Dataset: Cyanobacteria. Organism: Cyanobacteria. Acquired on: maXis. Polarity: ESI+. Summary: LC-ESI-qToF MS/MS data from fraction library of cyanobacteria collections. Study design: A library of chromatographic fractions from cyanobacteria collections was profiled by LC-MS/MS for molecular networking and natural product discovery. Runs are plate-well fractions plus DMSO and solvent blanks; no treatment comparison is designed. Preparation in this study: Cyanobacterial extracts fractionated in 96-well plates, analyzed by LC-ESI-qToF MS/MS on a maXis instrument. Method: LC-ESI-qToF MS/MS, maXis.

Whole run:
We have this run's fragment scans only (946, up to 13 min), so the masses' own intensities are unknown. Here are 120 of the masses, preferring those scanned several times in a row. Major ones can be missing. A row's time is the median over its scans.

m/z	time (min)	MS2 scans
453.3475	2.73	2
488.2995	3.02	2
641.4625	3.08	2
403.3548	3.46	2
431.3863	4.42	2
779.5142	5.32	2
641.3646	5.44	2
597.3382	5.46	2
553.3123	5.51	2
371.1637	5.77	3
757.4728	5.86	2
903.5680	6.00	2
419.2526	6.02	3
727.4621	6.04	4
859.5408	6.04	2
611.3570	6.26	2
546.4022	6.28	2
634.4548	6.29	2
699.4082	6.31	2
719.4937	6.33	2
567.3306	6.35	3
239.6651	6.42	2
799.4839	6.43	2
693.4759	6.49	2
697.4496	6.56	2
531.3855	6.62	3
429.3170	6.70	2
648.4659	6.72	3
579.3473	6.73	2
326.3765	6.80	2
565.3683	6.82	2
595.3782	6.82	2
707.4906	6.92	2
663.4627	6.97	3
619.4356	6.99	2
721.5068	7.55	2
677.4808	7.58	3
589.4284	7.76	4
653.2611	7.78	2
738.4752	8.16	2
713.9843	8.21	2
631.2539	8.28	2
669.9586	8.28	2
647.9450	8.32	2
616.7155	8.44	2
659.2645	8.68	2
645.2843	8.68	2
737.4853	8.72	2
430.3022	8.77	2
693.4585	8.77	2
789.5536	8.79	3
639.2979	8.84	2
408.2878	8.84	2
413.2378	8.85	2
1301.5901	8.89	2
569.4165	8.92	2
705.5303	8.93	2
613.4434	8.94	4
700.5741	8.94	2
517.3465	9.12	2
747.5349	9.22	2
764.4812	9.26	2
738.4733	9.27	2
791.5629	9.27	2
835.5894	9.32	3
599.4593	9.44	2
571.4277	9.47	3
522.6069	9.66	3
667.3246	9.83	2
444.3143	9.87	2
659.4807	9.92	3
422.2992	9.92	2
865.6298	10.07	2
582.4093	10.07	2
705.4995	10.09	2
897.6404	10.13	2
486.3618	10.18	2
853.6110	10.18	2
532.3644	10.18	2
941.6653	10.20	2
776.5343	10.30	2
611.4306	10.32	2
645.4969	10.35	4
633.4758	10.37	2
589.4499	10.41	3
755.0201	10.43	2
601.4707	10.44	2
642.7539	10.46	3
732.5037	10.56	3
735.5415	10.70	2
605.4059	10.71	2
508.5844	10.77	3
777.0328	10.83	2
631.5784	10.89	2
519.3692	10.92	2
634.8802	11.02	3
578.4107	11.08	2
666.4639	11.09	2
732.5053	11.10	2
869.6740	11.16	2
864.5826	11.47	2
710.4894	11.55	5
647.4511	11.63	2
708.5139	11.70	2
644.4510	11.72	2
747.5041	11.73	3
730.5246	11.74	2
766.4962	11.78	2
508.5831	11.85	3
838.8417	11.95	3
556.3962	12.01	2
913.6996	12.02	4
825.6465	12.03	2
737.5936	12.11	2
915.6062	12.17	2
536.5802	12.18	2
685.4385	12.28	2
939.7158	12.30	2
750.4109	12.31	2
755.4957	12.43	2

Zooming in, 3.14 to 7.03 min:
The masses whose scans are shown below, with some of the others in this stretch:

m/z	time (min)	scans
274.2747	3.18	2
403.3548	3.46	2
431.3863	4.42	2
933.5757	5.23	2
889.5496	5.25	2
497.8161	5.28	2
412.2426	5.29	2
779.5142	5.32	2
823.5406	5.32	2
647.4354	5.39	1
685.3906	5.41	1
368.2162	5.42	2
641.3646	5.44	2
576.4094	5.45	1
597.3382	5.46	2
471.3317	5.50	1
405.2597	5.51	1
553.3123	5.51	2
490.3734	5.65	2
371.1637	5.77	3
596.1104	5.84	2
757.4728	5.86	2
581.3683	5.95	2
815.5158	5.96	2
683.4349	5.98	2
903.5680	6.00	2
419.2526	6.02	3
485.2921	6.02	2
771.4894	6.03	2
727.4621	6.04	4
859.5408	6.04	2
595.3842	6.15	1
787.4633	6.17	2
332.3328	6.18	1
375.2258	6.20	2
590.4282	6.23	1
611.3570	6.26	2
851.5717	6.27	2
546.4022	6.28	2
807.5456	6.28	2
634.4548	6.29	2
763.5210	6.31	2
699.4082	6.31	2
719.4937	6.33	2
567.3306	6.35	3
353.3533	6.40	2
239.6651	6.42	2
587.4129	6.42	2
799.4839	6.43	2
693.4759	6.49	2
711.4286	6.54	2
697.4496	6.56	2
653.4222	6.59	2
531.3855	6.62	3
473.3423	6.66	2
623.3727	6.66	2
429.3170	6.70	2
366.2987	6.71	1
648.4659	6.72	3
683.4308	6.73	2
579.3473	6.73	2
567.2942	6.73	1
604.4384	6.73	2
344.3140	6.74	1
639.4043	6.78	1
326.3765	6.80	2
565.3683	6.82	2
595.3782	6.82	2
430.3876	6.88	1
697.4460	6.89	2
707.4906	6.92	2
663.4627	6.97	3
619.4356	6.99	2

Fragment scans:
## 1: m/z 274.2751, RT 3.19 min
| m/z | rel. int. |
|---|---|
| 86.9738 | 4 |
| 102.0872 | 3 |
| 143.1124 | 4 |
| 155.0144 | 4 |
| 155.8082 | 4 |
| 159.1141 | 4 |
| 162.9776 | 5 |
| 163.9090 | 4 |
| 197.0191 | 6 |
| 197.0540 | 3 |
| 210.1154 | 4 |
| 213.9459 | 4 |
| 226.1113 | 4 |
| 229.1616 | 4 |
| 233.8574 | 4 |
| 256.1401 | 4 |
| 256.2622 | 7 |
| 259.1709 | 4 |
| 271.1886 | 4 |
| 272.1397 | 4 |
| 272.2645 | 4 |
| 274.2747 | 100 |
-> Ion formula probably C16H36NO2+.

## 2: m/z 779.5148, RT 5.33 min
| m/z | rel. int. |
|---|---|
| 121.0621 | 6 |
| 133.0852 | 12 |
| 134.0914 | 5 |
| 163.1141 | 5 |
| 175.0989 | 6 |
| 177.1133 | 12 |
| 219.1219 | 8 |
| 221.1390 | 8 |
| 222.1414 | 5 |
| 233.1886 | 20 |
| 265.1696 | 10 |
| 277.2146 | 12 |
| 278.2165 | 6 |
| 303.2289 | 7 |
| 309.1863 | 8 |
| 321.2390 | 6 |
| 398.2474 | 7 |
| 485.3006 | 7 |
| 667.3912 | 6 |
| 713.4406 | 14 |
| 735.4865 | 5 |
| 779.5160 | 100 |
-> Ion formula probably C40H75O14+. (p = 0.66).
Annotated peaks: 133.0852 C6H13O3+; 177.1133 C8H17O4+; 219.1219 C10H19O5+; 221.1390 C10H21O5+; 233.1886 C16H25O+; 277.2146 C18H29O2+; 303.2289 C20H31O2+; 309.1863 C21H25O2+; 321.2390 C20H33O3+; 485.3006 C22H45O11+; 667.3912 C32H59O14+; 713.4406 C38H65O12+; 735.4865 C38H71O13+ (C2H4O lost); 779.5160 precursor
Chance of each structure for C40H74O14 [M+H]+: CCCCCCCCc1ccc(OCCOCCOCCOCCOCCOCCOCCOCCOCCOCCOCCOCCOCCO)cc1 (0.18); Triton X-100.13, CC(C)(C)CC(C)(C)c1ccc(OCCOCCOCCOCCOCCOCCOCCOCCOCCOCCOCCOCCOCCO)cc1 (0.10); something else (0.72)

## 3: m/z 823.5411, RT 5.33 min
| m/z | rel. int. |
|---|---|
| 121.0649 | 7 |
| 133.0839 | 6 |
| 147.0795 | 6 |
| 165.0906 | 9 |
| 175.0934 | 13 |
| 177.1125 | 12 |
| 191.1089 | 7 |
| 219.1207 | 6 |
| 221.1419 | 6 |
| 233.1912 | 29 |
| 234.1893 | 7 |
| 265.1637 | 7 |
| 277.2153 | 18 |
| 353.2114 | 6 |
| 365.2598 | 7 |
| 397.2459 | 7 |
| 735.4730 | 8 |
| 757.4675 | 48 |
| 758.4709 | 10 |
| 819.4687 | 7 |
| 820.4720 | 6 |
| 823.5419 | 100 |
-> Ion formula probably C42H79O15+. (p = 0.57).
Annotated peaks: 121.0649 C8H9O+; 147.0795 C10H11O+; 165.0906 C10H13O2+; 177.1125 C8H17O4+; 219.1207 C10H19O5+; 233.1912 C16H25O+; 265.1637 C12H25O6+; 277.2153 C18H29O2+; 353.2114 C23H29O3+; 397.2459 C18H37O9+; 735.4730 C41H67O11+; 757.4675 C40H69O13+; 823.5419 precursor
Chance of each structure for C42H78O15 [M+H]+: CCCCCCCCc1ccc(OCCOCCOCCOCCOCCOCCOCCOCCOCCOCCOCCOCCOCCOCCO)cc1 (0.17); Triton X-100.14, CC(C)(C)CC(C)(C)c1ccc(OCCOCCOCCOCCOCCOCCOCCOCCOCCOCCOCCOCCOCCOCCO)cc1 (0.14); something else (0.69)

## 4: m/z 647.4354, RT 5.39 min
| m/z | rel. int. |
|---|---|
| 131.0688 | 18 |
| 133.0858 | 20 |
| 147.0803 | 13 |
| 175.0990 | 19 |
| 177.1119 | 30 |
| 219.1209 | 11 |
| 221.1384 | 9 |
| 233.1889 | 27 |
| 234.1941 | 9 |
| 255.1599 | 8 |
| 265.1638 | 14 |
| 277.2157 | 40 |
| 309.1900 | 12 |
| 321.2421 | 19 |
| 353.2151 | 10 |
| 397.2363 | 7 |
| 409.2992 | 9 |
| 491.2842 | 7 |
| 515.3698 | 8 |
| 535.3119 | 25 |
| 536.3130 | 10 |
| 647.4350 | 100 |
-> Tentatively Oxtoxynol-10, CC(C)(C)CC(C)(C)c1ccc(OCCOCCOCCOCCOCCOCCOCCOCCOCCOCCO)cc1 or a related isomer (C34H62O11, [M+H]+). (p = 0.52).
Annotated peaks: 131.0688 C6H11O3+; 133.0858 C6H13O3+; 147.0803 C10H11O+; 177.1119 C8H17O4+; 219.1209 C10H19O5+; 221.1384 C10H21O5+; 233.1889 C16H25O+; 255.1599 C14H23O4+; 265.1638 C12H25O6+; 277.2157 C18H29O2+; 309.1900 C14H29O7+; 321.2421 C20H33O3+; 409.2992 C24H41O5+; 491.2842 C24H43O10+; 515.3698 C32H51O5+; 535.3119 C26H47O11+; 647.4350 precursor
Chance of each structure for C34H62O11 [M+H]+: Oxtoxynol-10, CC(C)(C)CC(C)(C)c1ccc(OCCOCCOCCOCCOCCOCCOCCOCCOCCOCCO)cc1 (0.19); CCCCCC(C)(C)c1ccc(OCCOCCOCCOCCOCCOCCOCCOCCOCCOCCO)cc1 (0.06); CCCCCCCCc1ccc(OCCOCCOCCOCCOCCOCCOCCOCCOCCOCCO)cc1 (0.03); something else (0.72)

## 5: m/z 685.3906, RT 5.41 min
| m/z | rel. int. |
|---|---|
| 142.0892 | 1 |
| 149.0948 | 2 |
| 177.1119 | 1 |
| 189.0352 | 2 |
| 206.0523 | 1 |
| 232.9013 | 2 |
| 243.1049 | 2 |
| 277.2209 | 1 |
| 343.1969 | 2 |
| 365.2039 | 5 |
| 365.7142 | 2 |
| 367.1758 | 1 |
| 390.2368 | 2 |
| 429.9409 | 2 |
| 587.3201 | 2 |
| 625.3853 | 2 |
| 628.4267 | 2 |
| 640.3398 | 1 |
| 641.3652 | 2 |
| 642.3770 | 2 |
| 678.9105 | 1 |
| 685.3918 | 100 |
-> Appears at about the same time as scan 4, and the two masses fit one molecule, C34H62O11, as [M+H]+ there and [M+K]+ here. So this ion is probably C34H62KO11+.

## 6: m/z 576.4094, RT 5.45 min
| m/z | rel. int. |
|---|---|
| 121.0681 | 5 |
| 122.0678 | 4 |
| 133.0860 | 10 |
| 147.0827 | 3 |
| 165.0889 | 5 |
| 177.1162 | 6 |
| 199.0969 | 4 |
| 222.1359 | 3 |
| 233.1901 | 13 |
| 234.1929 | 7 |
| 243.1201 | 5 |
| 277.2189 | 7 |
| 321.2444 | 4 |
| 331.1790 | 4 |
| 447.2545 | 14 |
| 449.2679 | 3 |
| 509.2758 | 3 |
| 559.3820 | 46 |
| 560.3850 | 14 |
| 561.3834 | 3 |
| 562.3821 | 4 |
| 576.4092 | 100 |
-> Likely Anapoe-X-114, CC(C)(C)CC(C)(C)c1ccc(OCCOCCOCCOCCOCCOCCOCCOCCO)cc1 (C30H54O9, [M+NH4]+). (p = 0.71). Class: Benzene and substituted derivatives.
Annotated peaks: 133.0860 C6H13O3+ (piece *CCOCCOCCO); 199.0969 C10H15O4+; 222.1359 C9H20NO5+; 233.1901 C16H25O+ (piece *CCOc1ccc(C(C)(C)CC(C)(C)C)cc1); 243.1201 C12H19O5+; 277.2189 C18H29O2+ (piece *CCOCCOc1ccc(C(C)(C)CC(C)(C)C)cc1); 447.2545 C22H39O9+ (piece *c1ccc(OCCOCCOCCOCCOCCOCCOCCOCCO)cc1); 559.3820 C30H55O9+ (NH3 lost); 576.4092 precursor
Chance of each structure for C30H54O9 [M+NH4]+: Anapoe-X-114, CC(C)(C)CC(C)(C)c1ccc(OCCOCCOCCOCCOCCOCCOCCOCCO)cc1 (0.71); CCCCCCCCc1ccc(OCCOCCOCCOCCOCCOCCOCCOCCO)cc1 (0.04); something else (0.25)

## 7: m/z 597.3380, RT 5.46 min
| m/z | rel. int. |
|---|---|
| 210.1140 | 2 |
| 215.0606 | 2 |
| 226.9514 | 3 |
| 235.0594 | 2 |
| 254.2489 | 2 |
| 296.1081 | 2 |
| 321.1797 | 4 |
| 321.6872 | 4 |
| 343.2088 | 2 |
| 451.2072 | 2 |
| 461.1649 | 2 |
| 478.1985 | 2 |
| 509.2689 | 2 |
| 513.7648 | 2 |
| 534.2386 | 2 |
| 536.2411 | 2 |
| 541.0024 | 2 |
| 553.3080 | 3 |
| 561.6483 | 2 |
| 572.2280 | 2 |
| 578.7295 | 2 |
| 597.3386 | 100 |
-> Elutes with scan 6, and together they fit one molecule, C30H54O9, as [M+NH4]+ there and [M+K]+ here. The ion is then C30H54KO9+.

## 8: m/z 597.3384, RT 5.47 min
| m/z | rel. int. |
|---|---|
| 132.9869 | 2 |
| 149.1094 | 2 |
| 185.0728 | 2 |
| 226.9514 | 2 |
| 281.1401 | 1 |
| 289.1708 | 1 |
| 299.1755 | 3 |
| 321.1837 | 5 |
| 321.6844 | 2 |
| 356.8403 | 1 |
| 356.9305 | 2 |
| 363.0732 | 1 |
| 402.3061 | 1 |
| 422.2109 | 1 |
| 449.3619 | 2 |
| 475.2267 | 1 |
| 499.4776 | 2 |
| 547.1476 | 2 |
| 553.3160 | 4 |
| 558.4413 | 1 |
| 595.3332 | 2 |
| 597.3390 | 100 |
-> Comes out with scan 6, and together they fit one molecule, C30H54O9, as [M+NH4]+ there and [M+K]+ here. The ion is then C30H54KO9+.

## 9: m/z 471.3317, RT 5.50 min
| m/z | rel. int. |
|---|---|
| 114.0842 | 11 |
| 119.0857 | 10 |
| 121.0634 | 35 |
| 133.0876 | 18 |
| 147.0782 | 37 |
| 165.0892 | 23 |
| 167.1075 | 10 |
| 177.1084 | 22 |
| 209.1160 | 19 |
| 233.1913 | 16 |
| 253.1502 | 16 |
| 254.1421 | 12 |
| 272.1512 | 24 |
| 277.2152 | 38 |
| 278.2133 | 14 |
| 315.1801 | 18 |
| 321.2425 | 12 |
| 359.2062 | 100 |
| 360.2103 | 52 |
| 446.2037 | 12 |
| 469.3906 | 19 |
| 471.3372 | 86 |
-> Ion formula probably C26H47O7+. (p = 0.54).
Annotated peaks: 119.0857 C9H11+; 121.0634 C8H9O+; 165.0892 C10H13O2+; 167.1075 C10H15O2+; 209.1160 C12H17O3+; 233.1913 C16H25O+; 277.2152 C18H29O2+; 315.1801 C16H27O6+; 321.2425 C20H33O3+; 359.2062 C18H31O7+
Chance of each structure for C26H46O7 [M+H]+: CCCCCCCCc1ccc(OCCOCCOCCOCCOCCOCCO)cc1 (0.13); CC(C)(C)CC(C)(C)c1ccc(OCCOCCOCCOCCOCCOCCO)cc1 (0.07); CCCCCCCCOCCOCCOCCOCCOCCOCCOc1ccccc1 (0.05); CC(C)CCCCCc1ccccc1OCCOCCOCCOCCOCCOCCO (0.03); something else (0.72)

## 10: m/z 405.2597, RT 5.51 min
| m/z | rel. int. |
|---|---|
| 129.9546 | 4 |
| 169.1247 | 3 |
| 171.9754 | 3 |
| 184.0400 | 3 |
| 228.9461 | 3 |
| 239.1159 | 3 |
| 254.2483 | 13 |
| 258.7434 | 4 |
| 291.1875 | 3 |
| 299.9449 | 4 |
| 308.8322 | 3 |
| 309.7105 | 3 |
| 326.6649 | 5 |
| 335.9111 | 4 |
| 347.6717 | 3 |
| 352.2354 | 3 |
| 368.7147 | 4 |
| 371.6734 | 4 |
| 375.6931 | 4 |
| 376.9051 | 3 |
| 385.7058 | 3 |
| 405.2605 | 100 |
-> Ion formula probably C22H38NaO5+. This ion alone may not settle the call.

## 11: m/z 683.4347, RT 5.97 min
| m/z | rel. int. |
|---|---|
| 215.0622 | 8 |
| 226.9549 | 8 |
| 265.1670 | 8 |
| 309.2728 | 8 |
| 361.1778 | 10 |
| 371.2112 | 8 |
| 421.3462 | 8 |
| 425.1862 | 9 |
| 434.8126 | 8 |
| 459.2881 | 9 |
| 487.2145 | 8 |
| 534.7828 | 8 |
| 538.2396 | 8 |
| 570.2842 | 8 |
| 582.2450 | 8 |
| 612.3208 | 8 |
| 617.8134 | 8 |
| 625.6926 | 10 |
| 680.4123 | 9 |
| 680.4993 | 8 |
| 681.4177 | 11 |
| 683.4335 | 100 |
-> Ion formula probably C35H64NaO11+. This ion alone may not settle the call.

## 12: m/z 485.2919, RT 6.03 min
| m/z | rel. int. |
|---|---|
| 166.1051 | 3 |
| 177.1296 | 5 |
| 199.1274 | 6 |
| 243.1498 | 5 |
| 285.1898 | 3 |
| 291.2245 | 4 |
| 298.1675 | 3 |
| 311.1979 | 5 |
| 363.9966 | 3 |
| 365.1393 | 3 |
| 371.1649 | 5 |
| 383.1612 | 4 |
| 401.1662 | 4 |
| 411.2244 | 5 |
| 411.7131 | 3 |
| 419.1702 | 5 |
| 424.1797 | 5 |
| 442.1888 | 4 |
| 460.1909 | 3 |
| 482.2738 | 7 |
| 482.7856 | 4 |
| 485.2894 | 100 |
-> Ion formula probably C22H46O9P+. This scan alone may not settle the call.

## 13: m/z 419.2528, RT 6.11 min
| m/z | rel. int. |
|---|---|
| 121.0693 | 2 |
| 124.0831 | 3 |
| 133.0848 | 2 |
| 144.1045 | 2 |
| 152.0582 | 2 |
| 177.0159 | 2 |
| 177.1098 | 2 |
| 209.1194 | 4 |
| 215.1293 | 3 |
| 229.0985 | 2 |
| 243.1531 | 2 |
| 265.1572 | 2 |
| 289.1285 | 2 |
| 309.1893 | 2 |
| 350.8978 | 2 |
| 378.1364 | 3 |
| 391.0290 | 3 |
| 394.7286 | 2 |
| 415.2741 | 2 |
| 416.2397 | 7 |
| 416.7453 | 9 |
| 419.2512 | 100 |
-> Ion formula probably C26H36NaO3+. This ion alone may not settle the call.

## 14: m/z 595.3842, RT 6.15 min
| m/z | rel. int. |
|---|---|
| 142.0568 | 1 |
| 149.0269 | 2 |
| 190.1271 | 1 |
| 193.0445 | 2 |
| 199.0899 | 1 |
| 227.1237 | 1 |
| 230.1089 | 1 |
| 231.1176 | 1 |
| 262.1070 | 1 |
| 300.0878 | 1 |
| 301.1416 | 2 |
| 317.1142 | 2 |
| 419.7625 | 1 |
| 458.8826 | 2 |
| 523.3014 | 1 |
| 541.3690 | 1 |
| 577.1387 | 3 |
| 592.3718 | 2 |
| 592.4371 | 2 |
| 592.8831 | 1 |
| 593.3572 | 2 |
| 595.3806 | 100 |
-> Ion formula probably C31H56NaO9+. This ion alone may not settle the call.

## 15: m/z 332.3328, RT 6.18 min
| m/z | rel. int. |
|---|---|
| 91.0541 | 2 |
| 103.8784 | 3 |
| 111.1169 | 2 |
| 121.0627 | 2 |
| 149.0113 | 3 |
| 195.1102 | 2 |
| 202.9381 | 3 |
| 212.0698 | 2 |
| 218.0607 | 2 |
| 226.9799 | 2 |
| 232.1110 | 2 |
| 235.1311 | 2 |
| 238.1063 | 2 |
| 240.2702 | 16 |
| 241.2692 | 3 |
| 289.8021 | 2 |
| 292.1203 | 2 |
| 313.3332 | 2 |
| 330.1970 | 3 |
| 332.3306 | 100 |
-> [M]+ of C23H42N: Benzyl-dimethyl-tetradecylammonium, CCCCCCCCCCCCCC[N+](C)(C)Cc1ccccc1, or an isomer much like it.

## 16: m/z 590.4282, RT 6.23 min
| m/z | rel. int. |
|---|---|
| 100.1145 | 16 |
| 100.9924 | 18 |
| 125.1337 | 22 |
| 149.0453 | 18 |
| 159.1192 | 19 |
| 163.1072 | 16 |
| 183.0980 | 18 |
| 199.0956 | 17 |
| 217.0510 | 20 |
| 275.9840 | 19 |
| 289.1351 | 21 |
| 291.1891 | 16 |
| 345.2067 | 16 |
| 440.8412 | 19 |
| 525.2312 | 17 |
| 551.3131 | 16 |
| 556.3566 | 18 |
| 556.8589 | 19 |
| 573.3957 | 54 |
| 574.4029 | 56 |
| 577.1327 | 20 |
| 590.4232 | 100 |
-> Ion formula probably C31H60NO9+. This scan alone may not settle the call.

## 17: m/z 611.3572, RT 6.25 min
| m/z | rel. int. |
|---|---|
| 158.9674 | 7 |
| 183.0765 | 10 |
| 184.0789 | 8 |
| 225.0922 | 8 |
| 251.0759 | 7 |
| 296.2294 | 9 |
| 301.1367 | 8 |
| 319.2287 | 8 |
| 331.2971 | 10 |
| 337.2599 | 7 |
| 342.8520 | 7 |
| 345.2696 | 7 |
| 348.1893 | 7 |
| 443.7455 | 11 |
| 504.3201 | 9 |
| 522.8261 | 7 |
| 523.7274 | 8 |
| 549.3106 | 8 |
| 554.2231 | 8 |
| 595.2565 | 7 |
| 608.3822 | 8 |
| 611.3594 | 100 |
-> Ion formula probably C31H56KO9+. This ion alone may not settle the call.

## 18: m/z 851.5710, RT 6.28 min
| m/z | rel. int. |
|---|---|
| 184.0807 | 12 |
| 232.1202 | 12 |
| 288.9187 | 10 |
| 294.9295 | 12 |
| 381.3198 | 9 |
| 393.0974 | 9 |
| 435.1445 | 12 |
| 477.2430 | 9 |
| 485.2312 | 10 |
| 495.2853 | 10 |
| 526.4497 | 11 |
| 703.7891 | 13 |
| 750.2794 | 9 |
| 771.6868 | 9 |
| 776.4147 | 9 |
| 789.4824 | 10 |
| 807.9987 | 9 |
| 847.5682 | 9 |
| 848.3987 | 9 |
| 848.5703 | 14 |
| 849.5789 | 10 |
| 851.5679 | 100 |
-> Ion formula probably C50H76N4NaO6+. This ion alone may not settle the call.

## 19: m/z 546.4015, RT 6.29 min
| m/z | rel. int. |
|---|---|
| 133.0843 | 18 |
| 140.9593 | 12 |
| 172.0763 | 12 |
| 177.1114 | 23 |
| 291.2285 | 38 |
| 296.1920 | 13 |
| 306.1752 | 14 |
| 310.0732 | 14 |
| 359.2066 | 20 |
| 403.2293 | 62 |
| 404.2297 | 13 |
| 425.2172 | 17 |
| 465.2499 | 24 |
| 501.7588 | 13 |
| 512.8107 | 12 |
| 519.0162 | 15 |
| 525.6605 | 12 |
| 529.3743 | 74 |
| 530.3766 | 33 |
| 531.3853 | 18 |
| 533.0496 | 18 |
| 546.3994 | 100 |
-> C29H56NO8+; most likely C29H52O8 as [M+NH4]+. No structure assigned. This scan alone may not settle the call. (p = 0.80).
Annotated peaks: 172.0763 C11H10NO+; 291.2285 C19H31O2+; 359.2066 C18H31O7+; 403.2293 C20H35O8+; 529.3743 C29H53O8+ (NH3 lost); 546.3994 precursor
Chance of each structure for C29H52O8 [M+NH4]+: CCCCCCC(C)(C)c1ccc(OCCOCCOCCOCCOCCOCCOCCO)cc1 (0.15); CCCCCCCCCc1ccc(OCCOCCOCCOCCOCCOCCOCCO)cc1 (0.09); something else (0.76)

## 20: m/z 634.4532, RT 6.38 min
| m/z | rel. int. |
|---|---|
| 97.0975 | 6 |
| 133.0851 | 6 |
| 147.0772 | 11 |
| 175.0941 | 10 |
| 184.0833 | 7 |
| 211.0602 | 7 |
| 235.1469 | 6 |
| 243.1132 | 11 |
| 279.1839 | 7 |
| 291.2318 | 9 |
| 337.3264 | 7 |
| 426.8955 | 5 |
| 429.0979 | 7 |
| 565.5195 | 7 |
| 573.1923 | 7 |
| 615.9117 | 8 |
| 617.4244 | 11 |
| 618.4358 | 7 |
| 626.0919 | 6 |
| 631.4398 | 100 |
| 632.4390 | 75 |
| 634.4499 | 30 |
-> Ion formula probably C33H64NO10+. This scan alone may not settle the call. Some main peaks are unassigned, so the spectrum may be mixed.

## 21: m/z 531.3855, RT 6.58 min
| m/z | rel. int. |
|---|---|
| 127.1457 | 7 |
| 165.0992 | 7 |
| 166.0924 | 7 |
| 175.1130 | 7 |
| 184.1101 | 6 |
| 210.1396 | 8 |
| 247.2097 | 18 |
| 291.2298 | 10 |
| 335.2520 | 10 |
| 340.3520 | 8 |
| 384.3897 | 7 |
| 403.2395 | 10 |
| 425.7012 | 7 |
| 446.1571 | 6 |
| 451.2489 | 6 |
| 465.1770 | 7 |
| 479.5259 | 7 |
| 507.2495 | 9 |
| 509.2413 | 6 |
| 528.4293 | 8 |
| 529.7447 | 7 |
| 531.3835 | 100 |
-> Ion formula probably C27H56NaO8+. This ion alone may not settle the call.

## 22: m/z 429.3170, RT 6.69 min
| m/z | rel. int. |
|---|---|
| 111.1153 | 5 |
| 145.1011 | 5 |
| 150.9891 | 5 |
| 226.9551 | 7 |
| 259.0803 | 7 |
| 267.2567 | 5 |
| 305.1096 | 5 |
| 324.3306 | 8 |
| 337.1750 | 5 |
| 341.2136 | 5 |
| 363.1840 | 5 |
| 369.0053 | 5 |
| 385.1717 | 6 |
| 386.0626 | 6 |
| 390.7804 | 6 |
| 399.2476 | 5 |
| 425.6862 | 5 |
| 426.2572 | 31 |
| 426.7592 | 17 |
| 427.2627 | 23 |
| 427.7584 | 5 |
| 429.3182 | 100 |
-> Ion formula probably C22H46NaO6+. This ion alone may not settle the call.

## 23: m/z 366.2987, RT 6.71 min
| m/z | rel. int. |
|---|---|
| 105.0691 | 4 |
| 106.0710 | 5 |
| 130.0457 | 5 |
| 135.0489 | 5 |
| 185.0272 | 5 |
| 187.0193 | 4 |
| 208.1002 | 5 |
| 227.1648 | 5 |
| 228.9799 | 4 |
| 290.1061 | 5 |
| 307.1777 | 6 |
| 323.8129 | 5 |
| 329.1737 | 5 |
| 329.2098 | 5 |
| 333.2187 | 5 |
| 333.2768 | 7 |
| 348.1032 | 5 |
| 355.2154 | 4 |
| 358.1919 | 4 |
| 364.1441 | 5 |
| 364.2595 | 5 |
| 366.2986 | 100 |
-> Ion formula probably C20H41NNaO3+. This ion alone may not settle the call.

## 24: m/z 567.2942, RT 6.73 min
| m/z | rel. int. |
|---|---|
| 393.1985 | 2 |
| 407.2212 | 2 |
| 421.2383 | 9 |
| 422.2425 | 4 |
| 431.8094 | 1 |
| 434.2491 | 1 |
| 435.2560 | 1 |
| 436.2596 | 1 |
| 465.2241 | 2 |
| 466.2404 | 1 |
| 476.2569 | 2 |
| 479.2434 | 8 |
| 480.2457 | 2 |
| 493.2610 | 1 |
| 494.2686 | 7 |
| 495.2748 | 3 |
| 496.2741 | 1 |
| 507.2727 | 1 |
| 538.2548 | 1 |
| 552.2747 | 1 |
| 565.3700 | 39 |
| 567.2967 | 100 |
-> Ion formula probably C34H39N4O4+. This scan alone may not settle the call.

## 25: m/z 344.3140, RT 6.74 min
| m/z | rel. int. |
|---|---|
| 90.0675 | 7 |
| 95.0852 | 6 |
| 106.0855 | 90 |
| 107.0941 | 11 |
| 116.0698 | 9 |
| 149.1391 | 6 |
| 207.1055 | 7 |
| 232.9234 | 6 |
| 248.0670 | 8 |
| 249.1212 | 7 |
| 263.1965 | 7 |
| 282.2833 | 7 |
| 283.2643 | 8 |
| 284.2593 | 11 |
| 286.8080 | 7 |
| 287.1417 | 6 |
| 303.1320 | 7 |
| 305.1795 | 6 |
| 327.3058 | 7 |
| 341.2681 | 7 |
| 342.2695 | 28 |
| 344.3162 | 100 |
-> Ion formula C20H42NO3+; adduct and structure open. (p = 0.92).
Annotated peaks: 95.0852 C7H11+; 106.0855 C4H12NO2+; 116.0698 C5H10NO2+; 283.2643 C18H35O2+ (C2H7NO lost); 284.2593 C17H34NO2+ (C3H8O lost); 344.3162 precursor

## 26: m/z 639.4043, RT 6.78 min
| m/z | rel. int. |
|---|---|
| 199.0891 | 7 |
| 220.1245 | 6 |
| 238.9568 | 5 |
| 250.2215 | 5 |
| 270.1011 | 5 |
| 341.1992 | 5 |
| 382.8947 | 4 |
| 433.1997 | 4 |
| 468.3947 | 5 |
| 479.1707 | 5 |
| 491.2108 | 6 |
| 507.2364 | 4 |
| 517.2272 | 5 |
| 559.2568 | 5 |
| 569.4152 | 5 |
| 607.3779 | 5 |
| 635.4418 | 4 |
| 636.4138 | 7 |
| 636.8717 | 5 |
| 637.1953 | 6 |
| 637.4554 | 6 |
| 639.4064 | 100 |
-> Ion formula probably C33H60NaO10+. This ion alone may not settle the call.

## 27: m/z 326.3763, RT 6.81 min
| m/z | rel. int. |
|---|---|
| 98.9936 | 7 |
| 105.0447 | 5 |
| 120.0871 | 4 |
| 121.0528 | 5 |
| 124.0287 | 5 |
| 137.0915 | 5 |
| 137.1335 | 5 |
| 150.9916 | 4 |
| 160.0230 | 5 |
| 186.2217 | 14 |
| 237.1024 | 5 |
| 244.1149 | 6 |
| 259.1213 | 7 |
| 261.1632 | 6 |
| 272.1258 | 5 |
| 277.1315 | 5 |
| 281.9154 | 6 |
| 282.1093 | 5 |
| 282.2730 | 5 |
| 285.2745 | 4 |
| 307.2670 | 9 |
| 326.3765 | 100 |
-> Tentatively Didecyl-dimethylammonium, CCCCCCCCCC[N+](C)(C)CCCCCCCCCC or a related isomer (C22H48N, [M]+).

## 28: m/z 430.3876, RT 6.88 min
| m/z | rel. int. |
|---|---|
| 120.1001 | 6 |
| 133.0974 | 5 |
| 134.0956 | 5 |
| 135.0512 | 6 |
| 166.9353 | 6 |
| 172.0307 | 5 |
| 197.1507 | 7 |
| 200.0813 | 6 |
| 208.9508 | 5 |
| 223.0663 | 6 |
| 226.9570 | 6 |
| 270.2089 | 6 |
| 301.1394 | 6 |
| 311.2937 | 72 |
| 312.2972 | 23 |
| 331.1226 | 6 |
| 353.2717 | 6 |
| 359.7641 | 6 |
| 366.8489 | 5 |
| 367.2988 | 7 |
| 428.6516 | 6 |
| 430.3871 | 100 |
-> Ion formula probably C25H52NO4+. This spectrum alone may not be enough to confirm it. (p = 0.58).
Annotated peaks: 120.1001 C5H14NO2+; 134.0956 C9H12N+; 311.2937 C20H39O2+; 430.3871 precursor
Chance of each structure for C25H52NO4 [M]+: bis(2-hydroxyethyl)-methyl-(2-octadecanoyloxyethyl)azanium, CCCCCCCCCCCCCCCCCC(=O)OCC[N+](C)(CCO)CCO (0.21); something else (0.79)

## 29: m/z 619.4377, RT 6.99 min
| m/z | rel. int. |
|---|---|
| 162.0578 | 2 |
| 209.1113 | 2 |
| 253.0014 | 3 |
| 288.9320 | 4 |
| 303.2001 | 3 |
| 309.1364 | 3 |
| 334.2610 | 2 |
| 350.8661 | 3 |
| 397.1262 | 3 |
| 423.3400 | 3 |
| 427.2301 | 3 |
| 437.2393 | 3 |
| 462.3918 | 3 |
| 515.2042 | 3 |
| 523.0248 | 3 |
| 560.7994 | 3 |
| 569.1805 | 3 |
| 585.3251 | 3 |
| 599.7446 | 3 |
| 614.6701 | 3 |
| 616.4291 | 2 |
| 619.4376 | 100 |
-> Ion formula C31H64NaO10+; adduct and structure open. This ion alone may not settle the call.

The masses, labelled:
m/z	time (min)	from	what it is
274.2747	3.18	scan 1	tentatively C16H36NO2+
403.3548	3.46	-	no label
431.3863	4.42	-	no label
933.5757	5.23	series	likely an ethoxylated polymer, in a series 44.026 Da apart in neutral mass
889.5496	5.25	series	likely an ethoxylated polymer, in a series 44.026 Da apart in neutral mass
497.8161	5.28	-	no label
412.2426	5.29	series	likely an ethoxylated polymer, in a series 44.026 Da apart in neutral mass
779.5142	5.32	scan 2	tentatively C40H75O14+
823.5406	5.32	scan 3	tentatively C42H79O15+
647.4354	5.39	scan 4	tentatively Oxtoxynol-10 or an isomer, C34H62O11 [M+H]+, usually a lab contaminant
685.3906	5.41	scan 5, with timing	probably [M+K]+ of the molecule that gives 647.4354 (tentatively Oxtoxynol-10 or an isomer), usually a lab contaminant
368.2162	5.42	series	likely an ethoxylated polymer, in a series 44.026 Da apart in neutral mass
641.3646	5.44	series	likely an ethoxylated polymer, in a series 44.026 Da apart in neutral mass
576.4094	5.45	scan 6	likely Anapoe-X-114, C30H54O9 [M+NH4]+, usually a lab contaminant
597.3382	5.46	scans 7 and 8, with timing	probably [M+K]+ of the molecule that gives 576.4094 (likely Anapoe-X-114), usually a lab contaminant
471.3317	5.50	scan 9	tentatively C26H47O7+
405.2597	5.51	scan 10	tentatively C22H38NaO5+
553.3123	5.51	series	likely an ethoxylated polymer, in a series 44.026 Da apart in neutral mass
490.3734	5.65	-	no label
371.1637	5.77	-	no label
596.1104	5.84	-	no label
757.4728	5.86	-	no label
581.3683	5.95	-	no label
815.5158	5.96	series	likely an ethoxylated polymer, in a series 44.026 Da apart in neutral mass
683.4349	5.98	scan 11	tentatively C35H64NaO11+, in a PEG-type series, so probably a contaminant
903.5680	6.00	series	likely an ethoxylated polymer, in a series 44.026 Da apart in neutral mass
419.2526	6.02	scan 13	tentatively C26H36NaO3+
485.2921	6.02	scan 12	tentatively C22H46O9P+
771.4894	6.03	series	likely an ethoxylated polymer, in a series 44.026 Da apart in neutral mass
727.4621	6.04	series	likely an ethoxylated polymer, in a series 44.026 Da apart in neutral mass
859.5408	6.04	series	likely an ethoxylated polymer, in a series 44.026 Da apart in neutral mass
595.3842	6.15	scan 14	tentatively C31H56NaO9+, in a PEG-type series, so probably a contaminant
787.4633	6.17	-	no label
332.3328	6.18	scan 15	likely Benzyl-dimethyl-tetradecylammonium or an isomer, C23H42N [M]+, usually a lab contaminant
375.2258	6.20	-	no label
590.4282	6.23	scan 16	tentatively C31H60NO9+
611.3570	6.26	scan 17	tentatively C31H56KO9+
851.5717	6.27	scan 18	tentatively C50H76N4NaO6+
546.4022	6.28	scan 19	probably C29H52O8 [M+NH4]+
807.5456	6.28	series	likely an ethoxylated polymer, in a series 44.026 Da apart in neutral mass
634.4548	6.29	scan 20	tentatively C33H64NO10+ (the spectrum may be mixed)
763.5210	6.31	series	likely an ethoxylated polymer, in a series 44.026 Da apart in neutral mass
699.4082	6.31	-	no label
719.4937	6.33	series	likely an ethoxylated polymer, in a series 44.026 Da apart in neutral mass
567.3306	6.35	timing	probably [M+K]+ of the molecule that gives 546.4022 (C29H52O8)
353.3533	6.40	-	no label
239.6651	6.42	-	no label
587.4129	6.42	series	likely an ethoxylated polymer, in a series 44.026 Da apart in neutral mass
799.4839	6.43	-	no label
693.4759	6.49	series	likely an ethoxylated polymer, in a series 44.026 Da apart in neutral mass
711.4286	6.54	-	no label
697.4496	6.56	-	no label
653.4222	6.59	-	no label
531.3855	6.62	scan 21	tentatively C27H56NaO8+, in a PEG-type series, so probably a contaminant
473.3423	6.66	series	likely an ethoxylated polymer, in a series 44.026 Da apart in neutral mass
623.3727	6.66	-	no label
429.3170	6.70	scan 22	tentatively C22H46NaO6+, in a PEG-type series, so probably a contaminant
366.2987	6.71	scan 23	tentatively C20H41NNaO3+
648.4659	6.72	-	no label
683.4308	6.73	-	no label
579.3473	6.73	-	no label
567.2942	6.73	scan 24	tentatively C34H39N4O4+
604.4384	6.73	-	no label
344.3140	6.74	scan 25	C20H42NO3+
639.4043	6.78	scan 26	tentatively C33H60NaO10+
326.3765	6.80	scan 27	tentatively Didecyl-dimethylammonium or an isomer, C22H48N [M]+, usually a lab contaminant
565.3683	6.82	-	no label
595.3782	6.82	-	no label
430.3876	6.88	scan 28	tentatively C25H52NO4+
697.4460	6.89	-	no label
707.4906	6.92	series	likely an ethoxylated polymer, in a series 44.026 Da apart in neutral mass
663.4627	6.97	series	likely an ethoxylated polymer, in a series 44.026 Da apart in neutral mass
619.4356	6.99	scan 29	probably C31H64NaO10+, in a PEG-type series, so probably a contaminant

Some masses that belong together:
- At 5.39 min, 2 masses probably come from one molecule, tentatively Oxtoxynol-10 or an isomer (C34H62O11), usually a lab contaminant: 647.4354 [M+H]+ and 685.3906 [M+K]+.
- At 5.45 min, 2 masses probably come from one molecule, likely Anapoe-X-114 (C30H54O9), usually a lab contaminant: 576.4094 [M+NH4]+ and 597.3382 [M+K]+.
- At 6.28 min, 2 masses probably come from one molecule, C29H52O8: 546.4022 [M+NH4]+ and 567.3306 [M+K]+.